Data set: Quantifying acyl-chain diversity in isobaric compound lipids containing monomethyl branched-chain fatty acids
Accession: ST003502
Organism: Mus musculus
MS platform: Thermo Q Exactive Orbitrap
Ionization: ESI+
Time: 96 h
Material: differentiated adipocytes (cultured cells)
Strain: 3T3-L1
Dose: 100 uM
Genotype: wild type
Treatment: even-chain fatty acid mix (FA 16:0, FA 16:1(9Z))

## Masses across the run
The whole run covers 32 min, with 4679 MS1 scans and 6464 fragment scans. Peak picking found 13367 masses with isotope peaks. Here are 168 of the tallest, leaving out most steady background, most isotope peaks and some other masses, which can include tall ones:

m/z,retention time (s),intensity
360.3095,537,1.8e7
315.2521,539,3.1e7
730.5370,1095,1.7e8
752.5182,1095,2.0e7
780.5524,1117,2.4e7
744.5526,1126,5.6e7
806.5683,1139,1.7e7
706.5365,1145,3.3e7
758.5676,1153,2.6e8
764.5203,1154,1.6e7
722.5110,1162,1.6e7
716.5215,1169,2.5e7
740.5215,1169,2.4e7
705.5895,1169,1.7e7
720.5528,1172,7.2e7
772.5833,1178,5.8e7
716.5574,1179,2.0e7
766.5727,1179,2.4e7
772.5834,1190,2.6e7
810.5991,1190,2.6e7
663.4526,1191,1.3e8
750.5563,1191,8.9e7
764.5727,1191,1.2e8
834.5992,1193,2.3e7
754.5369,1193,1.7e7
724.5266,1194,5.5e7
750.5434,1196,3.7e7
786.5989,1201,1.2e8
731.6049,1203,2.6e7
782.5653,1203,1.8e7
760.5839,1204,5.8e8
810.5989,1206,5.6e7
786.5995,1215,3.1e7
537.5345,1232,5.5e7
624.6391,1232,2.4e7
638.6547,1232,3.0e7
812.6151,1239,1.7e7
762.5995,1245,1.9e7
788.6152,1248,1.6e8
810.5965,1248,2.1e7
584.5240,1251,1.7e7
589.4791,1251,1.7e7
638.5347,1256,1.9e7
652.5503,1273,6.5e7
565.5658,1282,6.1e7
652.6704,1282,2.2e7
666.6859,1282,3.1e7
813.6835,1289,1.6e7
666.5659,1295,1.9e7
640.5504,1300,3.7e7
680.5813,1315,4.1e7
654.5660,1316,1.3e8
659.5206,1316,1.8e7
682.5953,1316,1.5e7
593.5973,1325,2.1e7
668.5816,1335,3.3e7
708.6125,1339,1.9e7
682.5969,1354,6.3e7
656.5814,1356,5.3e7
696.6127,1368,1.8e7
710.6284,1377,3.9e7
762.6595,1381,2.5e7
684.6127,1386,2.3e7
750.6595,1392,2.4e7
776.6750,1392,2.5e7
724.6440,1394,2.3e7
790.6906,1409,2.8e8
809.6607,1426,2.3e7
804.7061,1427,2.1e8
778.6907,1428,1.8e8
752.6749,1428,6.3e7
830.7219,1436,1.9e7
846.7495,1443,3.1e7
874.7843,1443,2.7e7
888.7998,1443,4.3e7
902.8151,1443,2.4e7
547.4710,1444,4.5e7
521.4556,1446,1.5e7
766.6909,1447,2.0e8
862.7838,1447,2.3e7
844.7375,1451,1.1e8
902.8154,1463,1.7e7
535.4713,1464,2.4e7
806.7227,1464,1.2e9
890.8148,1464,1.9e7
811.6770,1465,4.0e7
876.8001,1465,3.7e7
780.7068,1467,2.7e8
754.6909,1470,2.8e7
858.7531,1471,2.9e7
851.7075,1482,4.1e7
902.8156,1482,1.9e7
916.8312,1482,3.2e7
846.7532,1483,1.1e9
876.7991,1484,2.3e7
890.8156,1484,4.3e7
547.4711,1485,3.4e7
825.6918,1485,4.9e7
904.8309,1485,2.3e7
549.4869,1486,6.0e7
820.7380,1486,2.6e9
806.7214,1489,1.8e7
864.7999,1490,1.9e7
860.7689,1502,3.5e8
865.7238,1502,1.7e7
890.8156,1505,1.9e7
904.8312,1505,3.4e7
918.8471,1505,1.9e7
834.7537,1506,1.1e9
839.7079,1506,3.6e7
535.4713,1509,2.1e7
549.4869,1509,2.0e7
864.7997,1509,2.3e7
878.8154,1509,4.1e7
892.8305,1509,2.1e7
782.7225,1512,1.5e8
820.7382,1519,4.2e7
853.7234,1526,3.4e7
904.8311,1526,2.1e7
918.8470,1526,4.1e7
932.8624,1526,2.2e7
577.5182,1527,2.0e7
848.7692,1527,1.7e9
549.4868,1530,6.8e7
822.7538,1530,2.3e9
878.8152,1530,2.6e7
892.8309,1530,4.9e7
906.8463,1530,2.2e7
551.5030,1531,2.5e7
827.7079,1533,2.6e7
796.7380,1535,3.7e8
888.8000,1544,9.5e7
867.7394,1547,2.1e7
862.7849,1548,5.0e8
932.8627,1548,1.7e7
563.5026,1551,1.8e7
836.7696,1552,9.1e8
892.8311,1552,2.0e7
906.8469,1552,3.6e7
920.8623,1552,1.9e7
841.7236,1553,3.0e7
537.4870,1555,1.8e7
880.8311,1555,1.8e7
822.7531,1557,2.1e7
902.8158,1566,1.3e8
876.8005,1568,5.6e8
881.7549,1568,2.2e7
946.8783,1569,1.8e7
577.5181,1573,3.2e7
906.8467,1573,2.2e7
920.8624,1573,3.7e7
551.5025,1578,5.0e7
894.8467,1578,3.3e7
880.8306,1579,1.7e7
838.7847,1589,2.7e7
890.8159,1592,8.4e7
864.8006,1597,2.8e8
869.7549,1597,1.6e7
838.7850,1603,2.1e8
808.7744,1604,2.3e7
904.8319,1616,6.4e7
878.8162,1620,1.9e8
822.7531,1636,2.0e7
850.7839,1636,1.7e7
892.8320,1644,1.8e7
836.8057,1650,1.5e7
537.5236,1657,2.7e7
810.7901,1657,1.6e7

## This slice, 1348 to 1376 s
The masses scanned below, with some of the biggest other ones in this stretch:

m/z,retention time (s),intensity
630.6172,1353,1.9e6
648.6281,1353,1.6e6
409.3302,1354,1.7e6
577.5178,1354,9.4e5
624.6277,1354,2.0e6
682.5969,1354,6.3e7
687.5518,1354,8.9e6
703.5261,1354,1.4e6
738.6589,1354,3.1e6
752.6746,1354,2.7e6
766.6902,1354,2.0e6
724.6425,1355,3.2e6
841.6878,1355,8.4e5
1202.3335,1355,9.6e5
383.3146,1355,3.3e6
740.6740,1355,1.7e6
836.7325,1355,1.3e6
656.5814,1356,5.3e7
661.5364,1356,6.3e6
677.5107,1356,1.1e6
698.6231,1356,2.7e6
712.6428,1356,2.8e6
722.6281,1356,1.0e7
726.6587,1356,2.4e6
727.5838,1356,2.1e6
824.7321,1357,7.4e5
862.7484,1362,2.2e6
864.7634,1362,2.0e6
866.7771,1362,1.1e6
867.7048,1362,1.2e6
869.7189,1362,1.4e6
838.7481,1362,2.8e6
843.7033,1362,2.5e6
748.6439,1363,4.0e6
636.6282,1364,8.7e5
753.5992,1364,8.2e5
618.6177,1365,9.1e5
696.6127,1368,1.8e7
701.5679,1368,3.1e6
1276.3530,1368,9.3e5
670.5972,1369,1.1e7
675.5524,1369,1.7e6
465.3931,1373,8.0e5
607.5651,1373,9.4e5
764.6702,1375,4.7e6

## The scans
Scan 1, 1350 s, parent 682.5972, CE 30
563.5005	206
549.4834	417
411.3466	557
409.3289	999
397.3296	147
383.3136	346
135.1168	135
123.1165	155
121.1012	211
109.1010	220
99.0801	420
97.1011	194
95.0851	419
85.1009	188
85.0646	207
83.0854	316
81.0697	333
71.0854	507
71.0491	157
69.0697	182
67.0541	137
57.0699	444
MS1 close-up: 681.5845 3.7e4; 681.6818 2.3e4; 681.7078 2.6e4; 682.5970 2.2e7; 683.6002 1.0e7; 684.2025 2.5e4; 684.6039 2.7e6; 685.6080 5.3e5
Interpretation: triacylglycerol; TG 38:1; C41H76O6; [M+NH4]+.
Peaks: 57.0699: C4H9+ | 67.0541: C5H7+ | 69.0697: C5H9+ | 71.0491: C4H7O+ | 71.0854: C5H11+ | 81.0697: C6H9+ | 83.0854: C6H11+ | 85.0646: C5H9O+ | 85.1009: C6H13+ | 95.0851: C7H11+ | 97.1011: C7H13+ | 99.0801: C6H11O+ | 109.1010: C8H13+ | 121.1012: C9H13+ | 123.1165: C9H15+ | 135.1168: C10H15+ | 383.3136: C23H43O4+ | 397.3296: C24H45O4+ | 409.3289: C25H45O4+ | 411.3466: C25H47O4+ | 563.5005: C36H67O4+ (C5H13NO2 lost)

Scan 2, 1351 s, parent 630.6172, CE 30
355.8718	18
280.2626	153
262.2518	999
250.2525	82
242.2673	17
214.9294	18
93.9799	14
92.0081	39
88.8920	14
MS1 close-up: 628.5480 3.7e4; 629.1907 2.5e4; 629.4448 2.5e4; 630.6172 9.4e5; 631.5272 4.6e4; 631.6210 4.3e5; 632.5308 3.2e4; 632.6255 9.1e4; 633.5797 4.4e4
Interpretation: Ion formula C42H80NO2+; adduct and structure open.
Peaks: 250.2525: C17H32N+ | 262.2518: C18H32N+ | 280.2626: C18H34NO+

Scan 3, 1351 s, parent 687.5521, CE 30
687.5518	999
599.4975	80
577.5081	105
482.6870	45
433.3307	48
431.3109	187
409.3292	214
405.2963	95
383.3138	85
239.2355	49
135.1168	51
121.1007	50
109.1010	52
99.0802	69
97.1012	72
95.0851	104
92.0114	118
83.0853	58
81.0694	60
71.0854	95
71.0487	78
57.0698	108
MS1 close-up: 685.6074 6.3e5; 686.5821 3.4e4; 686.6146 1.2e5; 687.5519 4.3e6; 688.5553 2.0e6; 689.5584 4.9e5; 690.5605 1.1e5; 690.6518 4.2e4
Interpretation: Appears at about the same time as scan 1, and together they fit one molecule, C41H76O6, as [M+NH4]+ there and [M+Na]+ here. That would make the ion C41H76NaO6+.
Peaks: 57.0698: C4H9+ | 71.0487: C4H7O+ | 71.0854: C5H11+ | 81.0694: C6H9+ | 83.0853: C6H11+ | 95.0851: C7H11+ | 97.1012: C7H13+ | 99.0802: C6H11O+ | 109.1010: C8H13+ | 121.1007: C9H13+ | 135.1168: C10H15+ | 239.2355: C16H31O+ | 383.3138: C23H43O4+ | 405.2963: C23H42NaO4+ | 431.3109: C25H44NaO4+ | 433.3307: C27H45O4+ | 599.4975: C37H68NaO4+ (C4H8O2 lost) | 687.5518: precursor

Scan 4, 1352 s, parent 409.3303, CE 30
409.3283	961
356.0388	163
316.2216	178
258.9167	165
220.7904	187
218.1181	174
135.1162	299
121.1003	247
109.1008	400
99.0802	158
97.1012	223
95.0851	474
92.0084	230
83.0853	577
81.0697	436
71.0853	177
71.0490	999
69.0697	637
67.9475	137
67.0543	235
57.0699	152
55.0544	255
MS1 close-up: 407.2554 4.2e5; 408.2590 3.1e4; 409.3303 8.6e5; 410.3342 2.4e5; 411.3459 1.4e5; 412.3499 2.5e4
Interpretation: Appears at about the same time as scan 1, whose fragments include this mass, so it may be a piece broken off in the ion source. Without that clue: Ion formula C25H45O4+; adduct and structure open. Possibly formed in the source.
Peaks: 55.0544: C4H7+ | 57.0699: C4H9+ | 67.0543: C5H7+ | 69.0697: C5H9+ | 71.0490: C4H7O+ | 71.0853: C5H11+ | 81.0697: C6H9+ | 83.0853: C6H11+ | 95.0851: C7H11+ | 97.1012: C7H13+ | 99.0802: C6H11O+ | 109.1008: C8H13+ | 121.1003: C9H13+ | 135.1162: C10H15+ | 409.3283: precursor

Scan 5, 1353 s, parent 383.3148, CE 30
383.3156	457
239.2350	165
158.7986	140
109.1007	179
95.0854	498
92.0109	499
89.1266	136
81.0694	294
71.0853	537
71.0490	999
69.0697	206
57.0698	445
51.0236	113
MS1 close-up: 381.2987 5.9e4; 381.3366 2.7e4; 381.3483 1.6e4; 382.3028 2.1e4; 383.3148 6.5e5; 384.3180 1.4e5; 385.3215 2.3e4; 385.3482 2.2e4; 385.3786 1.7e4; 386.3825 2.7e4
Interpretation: Comes out with scan 1, which has this ion among its fragments, so it may be a piece formed before the scan. Without that clue: Ion formula C23H43O4+; adduct and structure open. Class: Glycerolipids. Possibly formed in the source.
Peaks: 51.0236: C4H3+ | 57.0698: C4H9+ | 69.0697: C5H9+ | 71.0490: C4H7O+ | 71.0853: C5H11+ | 81.0694: C6H9+ | 95.0854: C7H11+ | 109.1007: C8H13+ | 383.3156: precursor

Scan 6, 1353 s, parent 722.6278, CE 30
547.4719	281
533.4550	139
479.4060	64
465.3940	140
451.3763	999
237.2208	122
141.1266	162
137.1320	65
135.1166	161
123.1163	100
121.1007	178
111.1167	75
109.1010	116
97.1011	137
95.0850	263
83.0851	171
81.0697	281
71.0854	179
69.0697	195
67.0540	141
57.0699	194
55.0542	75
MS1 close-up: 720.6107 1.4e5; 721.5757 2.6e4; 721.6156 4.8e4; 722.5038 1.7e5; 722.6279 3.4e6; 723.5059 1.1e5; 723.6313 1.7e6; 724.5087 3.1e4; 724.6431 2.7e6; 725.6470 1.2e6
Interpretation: Lipid: TG 41:2 (C44H80O6, [M+NH4]+).
Peaks: 55.0542: C4H7+ | 57.0699: C4H9+ | 67.0540: C5H7+ | 69.0697: C5H9+ | 71.0854: C5H11+ | 81.0697: C6H9+ | 83.0851: C6H11+ | 95.0850: C7H11+ | 97.1011: C7H13+ | 109.1010: C8H13+ | 111.1167: C8H15+ | 121.1007: C9H13+ | 123.1163: C9H15+ | 135.1166: C10H15+ | 137.1320: C10H17+ | 141.1266: C9H17O+ | 237.2208: C16H29O+ | 451.3763: C28H51O4+ | 465.3940: C29H53O4+ | 533.4550: C34H61O4+ (C10H23NO2 lost) | 547.4719: C35H63O4+ (C9H21NO2 lost)

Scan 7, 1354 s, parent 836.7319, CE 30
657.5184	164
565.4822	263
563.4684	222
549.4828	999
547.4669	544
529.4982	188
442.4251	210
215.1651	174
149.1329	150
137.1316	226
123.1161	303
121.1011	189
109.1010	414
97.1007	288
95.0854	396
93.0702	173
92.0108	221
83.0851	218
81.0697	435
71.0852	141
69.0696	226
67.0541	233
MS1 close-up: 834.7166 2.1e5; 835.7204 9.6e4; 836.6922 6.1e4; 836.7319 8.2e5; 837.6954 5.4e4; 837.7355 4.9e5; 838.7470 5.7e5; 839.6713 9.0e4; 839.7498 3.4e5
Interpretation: Tentative composition C51H98NO7+.
Peaks: 67.0541: C5H7+ | 69.0696: C5H9+ | 71.0852: C5H11+ | 81.0697: C6H9+ | 83.0851: C6H11+ | 93.0702: C7H9+ | 95.0854: C7H11+ | 97.1007: C7H13+ | 109.1010: C8H13+ | 121.1011: C9H13+ | 123.1161: C9H15+ | 137.1316: C10H17+ | 149.1329: C11H17+ | 442.4251: C27H56NO3+ | 529.4982: C36H65O2+ | 565.4822: C35H65O5+

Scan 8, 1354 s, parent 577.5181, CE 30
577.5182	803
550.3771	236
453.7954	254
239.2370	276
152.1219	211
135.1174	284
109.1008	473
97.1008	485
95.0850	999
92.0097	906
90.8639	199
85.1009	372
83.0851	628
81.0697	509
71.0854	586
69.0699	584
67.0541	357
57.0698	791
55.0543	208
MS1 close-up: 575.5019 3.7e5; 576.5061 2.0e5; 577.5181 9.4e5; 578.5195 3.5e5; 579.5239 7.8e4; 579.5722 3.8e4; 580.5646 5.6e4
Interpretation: Ion formula C37H69O4+; adduct and structure open. Class: Glycerolipids.
Peaks: 55.0543: C4H7+ | 57.0698: C4H9+ | 67.0541: C5H7+ | 69.0699: C5H9+ | 71.0854: C5H11+ | 81.0697: C6H9+ | 83.0851: C6H11+ | 85.1009: C6H13+ | 95.0850: C7H11+ | 97.1008: C7H13+ | 109.1008: C8H13+ | 135.1174: C10H15+ | 239.2370: C16H31O+ | 577.5182: precursor

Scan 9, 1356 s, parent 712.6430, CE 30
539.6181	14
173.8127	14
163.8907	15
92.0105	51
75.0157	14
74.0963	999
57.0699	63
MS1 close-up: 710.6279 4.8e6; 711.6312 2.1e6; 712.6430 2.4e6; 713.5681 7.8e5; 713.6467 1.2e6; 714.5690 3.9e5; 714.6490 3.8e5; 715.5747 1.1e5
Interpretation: Tentative composition C43H86NO6+.
Peaks: 57.0699: C4H9+ | 74.0963: C4H12N+

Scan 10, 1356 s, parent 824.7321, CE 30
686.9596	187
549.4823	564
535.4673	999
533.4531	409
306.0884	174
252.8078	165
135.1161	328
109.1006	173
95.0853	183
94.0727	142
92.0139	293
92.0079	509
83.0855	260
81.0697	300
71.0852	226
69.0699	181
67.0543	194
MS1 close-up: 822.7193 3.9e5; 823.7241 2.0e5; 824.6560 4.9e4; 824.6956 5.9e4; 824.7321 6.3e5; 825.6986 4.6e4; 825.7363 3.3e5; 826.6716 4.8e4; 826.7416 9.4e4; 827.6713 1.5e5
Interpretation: Low-mass fragments fit 135.1161 C10H15+, 109.1006 C8H13+, 95.0853 C7H11+, 83.0855 C6H11+, 81.0697 C6H9+, 71.0852 C5H11+, 69.0699 C5H9+, 67.0543 C5H7+.

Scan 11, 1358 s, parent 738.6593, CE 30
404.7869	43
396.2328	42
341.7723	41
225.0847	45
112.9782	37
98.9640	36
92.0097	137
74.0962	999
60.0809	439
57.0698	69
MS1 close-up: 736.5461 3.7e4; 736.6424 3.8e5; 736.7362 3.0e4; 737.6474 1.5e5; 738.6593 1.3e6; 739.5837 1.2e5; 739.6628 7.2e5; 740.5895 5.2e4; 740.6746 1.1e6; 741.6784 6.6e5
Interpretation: Tentative composition C45H88NO6+.
Peaks: 57.0698: C4H9+

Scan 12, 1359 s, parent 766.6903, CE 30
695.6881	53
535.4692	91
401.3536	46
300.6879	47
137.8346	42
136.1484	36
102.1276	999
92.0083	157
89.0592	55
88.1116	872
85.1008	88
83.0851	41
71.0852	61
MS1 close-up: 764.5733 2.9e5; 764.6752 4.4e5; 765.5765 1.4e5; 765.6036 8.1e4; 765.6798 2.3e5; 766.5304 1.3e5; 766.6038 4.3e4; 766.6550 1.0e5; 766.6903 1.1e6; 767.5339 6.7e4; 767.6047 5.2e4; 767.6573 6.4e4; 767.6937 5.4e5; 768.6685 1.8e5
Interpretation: Low-mass fragments fit 102.1276 C6H16N+, 89.0592 C4H9O2+, 88.1116 C5H14N+, 85.1008 C6H13+, 71.0852 C5H11+.

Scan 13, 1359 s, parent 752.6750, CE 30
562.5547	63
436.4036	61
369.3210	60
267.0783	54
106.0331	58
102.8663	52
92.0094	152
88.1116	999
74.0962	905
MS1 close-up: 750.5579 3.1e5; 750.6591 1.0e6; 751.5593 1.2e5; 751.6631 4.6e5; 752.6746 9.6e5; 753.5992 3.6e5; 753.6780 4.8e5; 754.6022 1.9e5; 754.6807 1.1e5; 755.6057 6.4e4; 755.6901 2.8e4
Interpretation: Tentative composition C46H90NO6+.
Peaks: 562.5547: C37H72NO2+ (C9H18O4 lost)

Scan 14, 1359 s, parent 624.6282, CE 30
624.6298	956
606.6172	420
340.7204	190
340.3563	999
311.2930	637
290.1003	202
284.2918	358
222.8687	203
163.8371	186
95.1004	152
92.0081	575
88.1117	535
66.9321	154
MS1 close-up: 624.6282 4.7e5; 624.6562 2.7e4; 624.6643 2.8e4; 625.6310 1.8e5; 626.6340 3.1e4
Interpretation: Tentatively the lipid Cer 40:0;O2 (C40H81NO3, [M+H]+).
Peaks: 88.1117: C5H14N+ | 311.2930: C20H39O2+ | 340.3563: C22H46NO+ | 606.6172: C40H80NO2+ (H2O lost) | 624.6298: precursor

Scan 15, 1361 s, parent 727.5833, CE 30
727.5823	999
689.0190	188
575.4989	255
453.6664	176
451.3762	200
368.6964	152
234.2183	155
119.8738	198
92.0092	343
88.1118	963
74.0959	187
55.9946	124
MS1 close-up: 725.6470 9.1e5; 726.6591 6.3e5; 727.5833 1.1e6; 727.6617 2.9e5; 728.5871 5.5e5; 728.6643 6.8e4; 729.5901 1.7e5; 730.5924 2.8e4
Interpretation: Comes out with scan 6, and the two masses fit one molecule, C44H80O6, as [M+NH4]+ there and [M+Na]+ here. The ion is then C44H80NaO6+.

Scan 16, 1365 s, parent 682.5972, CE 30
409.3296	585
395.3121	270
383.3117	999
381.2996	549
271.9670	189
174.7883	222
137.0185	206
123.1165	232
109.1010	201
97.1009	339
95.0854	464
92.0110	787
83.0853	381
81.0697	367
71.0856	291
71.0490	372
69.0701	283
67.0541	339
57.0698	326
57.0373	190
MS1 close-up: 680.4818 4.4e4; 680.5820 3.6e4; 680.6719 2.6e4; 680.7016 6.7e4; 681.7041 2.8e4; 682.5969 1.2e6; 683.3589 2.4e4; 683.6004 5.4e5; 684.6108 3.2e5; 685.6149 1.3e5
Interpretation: Ion formula C41H80NO6+; adduct and structure open. Class: Glycerolipids.
Peaks: 57.0698: C4H9+ | 67.0541: C5H7+ | 69.0701: C5H9+ | 71.0490: C4H7O+ | 71.0856: C5H11+ | 81.0697: C6H9+ | 83.0853: C6H11+ | 95.0854: C7H11+ | 97.1009: C7H13+ | 109.1010: C8H13+ | 123.1165: C9H15+ | 381.2996: C23H41O4+ | 409.3296: C25H45O4+

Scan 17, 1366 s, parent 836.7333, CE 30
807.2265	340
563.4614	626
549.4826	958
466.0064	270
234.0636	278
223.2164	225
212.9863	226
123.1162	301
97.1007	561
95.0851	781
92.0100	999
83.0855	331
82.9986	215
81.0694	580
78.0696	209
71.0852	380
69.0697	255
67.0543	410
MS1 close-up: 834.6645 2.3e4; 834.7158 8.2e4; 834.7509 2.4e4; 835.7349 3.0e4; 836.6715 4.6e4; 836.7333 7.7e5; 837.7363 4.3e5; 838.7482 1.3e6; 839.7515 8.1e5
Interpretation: Tentative composition C51H98NO7+.
Peaks: 67.0543: C5H7+ | 69.0697: C5H9+ | 71.0852: C5H11+ | 81.0694: C6H9+ | 83.0855: C6H11+ | 95.0851: C7H11+ | 97.1007: C7H13+ | 123.1162: C9H15+

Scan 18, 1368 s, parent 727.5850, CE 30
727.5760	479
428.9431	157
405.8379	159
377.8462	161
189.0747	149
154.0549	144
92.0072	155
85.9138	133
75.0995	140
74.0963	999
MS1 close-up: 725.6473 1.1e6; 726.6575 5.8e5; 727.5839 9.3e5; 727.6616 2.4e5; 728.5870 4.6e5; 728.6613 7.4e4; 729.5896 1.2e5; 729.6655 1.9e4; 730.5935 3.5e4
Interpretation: This mass peaks at the same time as that of scan 6, and together they fit one molecule, C44H80O6, as [M+NH4]+ there and [M+Na]+ here. So this ion is probably C44H80NaO6+.

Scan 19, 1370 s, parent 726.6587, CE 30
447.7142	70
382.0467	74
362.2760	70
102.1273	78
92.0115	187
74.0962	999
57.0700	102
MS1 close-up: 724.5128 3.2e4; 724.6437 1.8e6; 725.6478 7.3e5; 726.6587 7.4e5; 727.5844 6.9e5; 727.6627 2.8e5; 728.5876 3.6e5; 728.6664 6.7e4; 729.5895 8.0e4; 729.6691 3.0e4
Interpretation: Tentative composition C44H88NO6+. This scan alone may not settle the call.
Peaks: 57.0700: C4H9+ | 74.0962: C4H12N+ | 102.1273: C6H16N+

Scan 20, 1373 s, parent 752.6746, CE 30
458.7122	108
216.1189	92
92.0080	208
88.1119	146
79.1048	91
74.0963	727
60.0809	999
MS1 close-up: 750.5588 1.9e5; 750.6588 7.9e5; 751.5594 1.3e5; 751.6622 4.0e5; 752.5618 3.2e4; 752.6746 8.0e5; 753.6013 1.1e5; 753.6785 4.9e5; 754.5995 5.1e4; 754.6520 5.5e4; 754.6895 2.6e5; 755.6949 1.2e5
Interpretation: Tentative composition C46H90NO6+.

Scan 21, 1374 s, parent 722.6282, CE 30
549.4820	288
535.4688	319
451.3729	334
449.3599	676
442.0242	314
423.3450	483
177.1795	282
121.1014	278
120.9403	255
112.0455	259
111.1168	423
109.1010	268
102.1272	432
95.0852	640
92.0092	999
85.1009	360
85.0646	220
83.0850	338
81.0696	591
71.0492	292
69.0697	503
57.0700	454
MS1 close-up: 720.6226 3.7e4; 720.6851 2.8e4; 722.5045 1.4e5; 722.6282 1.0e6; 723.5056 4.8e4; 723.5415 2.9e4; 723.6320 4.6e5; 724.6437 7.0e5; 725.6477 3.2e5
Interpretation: Tentative composition C44H84NO6+.
Peaks: 57.0700: C4H9+ | 69.0697: C5H9+ | 71.0492: C4H7O+ | 81.0696: C6H9+ | 83.0850: C6H11+ | 85.0646: C5H9O+ | 85.1009: C6H13+ | 95.0852: C7H11+ | 109.1010: C8H13+ | 111.1168: C8H15+ | 121.1014: C9H13+ | 423.3450: C26H47O4+ | 449.3599: C28H49O4+

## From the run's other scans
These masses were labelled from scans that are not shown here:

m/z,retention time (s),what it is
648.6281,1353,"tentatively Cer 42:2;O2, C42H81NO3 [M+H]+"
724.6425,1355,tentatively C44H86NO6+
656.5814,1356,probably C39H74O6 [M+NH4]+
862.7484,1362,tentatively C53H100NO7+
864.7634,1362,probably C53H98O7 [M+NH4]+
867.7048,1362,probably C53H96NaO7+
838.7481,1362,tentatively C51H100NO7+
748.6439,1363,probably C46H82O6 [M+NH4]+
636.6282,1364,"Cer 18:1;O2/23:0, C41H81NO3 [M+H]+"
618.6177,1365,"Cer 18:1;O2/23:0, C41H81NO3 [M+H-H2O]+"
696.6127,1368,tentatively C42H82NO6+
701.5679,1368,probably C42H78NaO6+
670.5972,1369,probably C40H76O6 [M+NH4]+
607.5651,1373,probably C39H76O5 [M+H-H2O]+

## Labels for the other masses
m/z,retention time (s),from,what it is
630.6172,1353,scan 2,C42H80NO2+
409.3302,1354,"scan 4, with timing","C25H45O4+, probably an in-source fragment of the molecule that gives 682.5969 (TG 38:1)"
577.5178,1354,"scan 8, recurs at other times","C37H69O4+ (perhaps background, or a peak's tail)"
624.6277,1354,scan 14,"tentatively Cer 40:0;O2, C40H81NO3 [M+H]+"
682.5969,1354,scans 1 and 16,"TG 38:1, C41H76O6 [M+NH4]+"
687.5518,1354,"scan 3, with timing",probably [M+Na]+ of the molecule that gives 682.5969 (TG 38:1)
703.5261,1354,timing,probably [M+K]+ of the molecule that gives 682.5969 (TG 38:1)
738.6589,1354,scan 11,tentatively C45H88NO6+
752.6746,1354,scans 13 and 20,tentatively C46H90NO6+
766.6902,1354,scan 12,unassigned
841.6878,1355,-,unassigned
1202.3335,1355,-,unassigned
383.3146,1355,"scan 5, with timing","C23H43O4+, probably an in-source fragment of the molecule that gives 682.5969 (TG 38:1)"
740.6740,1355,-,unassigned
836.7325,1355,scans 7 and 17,tentatively C51H98NO7+
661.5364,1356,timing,probably [M+Na]+ of the molecule that gives 656.5814 (C39H74O6)
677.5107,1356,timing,probably [M+K]+ of the molecule that gives 656.5814 (C39H74O6)
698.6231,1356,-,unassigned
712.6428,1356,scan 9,tentatively C43H86NO6+
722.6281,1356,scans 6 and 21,"TG 41:2, C44H80O6 [M+NH4]+"
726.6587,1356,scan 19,tentatively C44H88NO6+
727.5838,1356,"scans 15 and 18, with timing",probably [M+Na]+ of the molecule that gives 722.6281 (TG 41:2)
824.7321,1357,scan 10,unassigned
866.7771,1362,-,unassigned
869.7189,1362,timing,probably [M+Na]+ of the molecule that gives 864.7634 (C53H98O7)
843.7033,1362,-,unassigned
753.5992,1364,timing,probably [M+Na]+ of the molecule that gives 748.6439 (C46H82O6)
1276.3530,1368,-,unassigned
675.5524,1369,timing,probably [M+Na]+ of the molecule that gives 670.5972 (C40H76O6)
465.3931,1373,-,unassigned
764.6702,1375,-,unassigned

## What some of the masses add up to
- At 1354 s, 5 masses probably come from one molecule, TG 38:1 (C41H76O6): 682.5969 [M+NH4]+, 687.5518 [M+Na]+, 703.5261 [M+K]+, 383.3146 fragment and 409.3302 fragment.
- At 1356 s, 2 masses probably come from one molecule, TG 41:2 (C44H80O6): 722.6281 [M+NH4]+ and 727.5838 [M+Na]+.
- At 1356 s, 3 masses probably come from one molecule, C39H74O6: 656.5814 [M+NH4]+, 661.5364 [M+Na]+ and 677.5107 [M+K]+.
- At 1362 s, 2 masses probably come from one molecule, C53H98O7: 864.7634 [M+NH4]+ and 869.7189 [M+Na]+.
- At 1363 s, 2 masses probably come from one molecule, C46H82O6: 748.6439 [M+NH4]+ and 753.5992 [M+Na]+.
- At 1369 s, 2 masses probably come from one molecule, C40H76O6: 670.5972 [M+NH4]+ and 675.5524 [M+Na]+.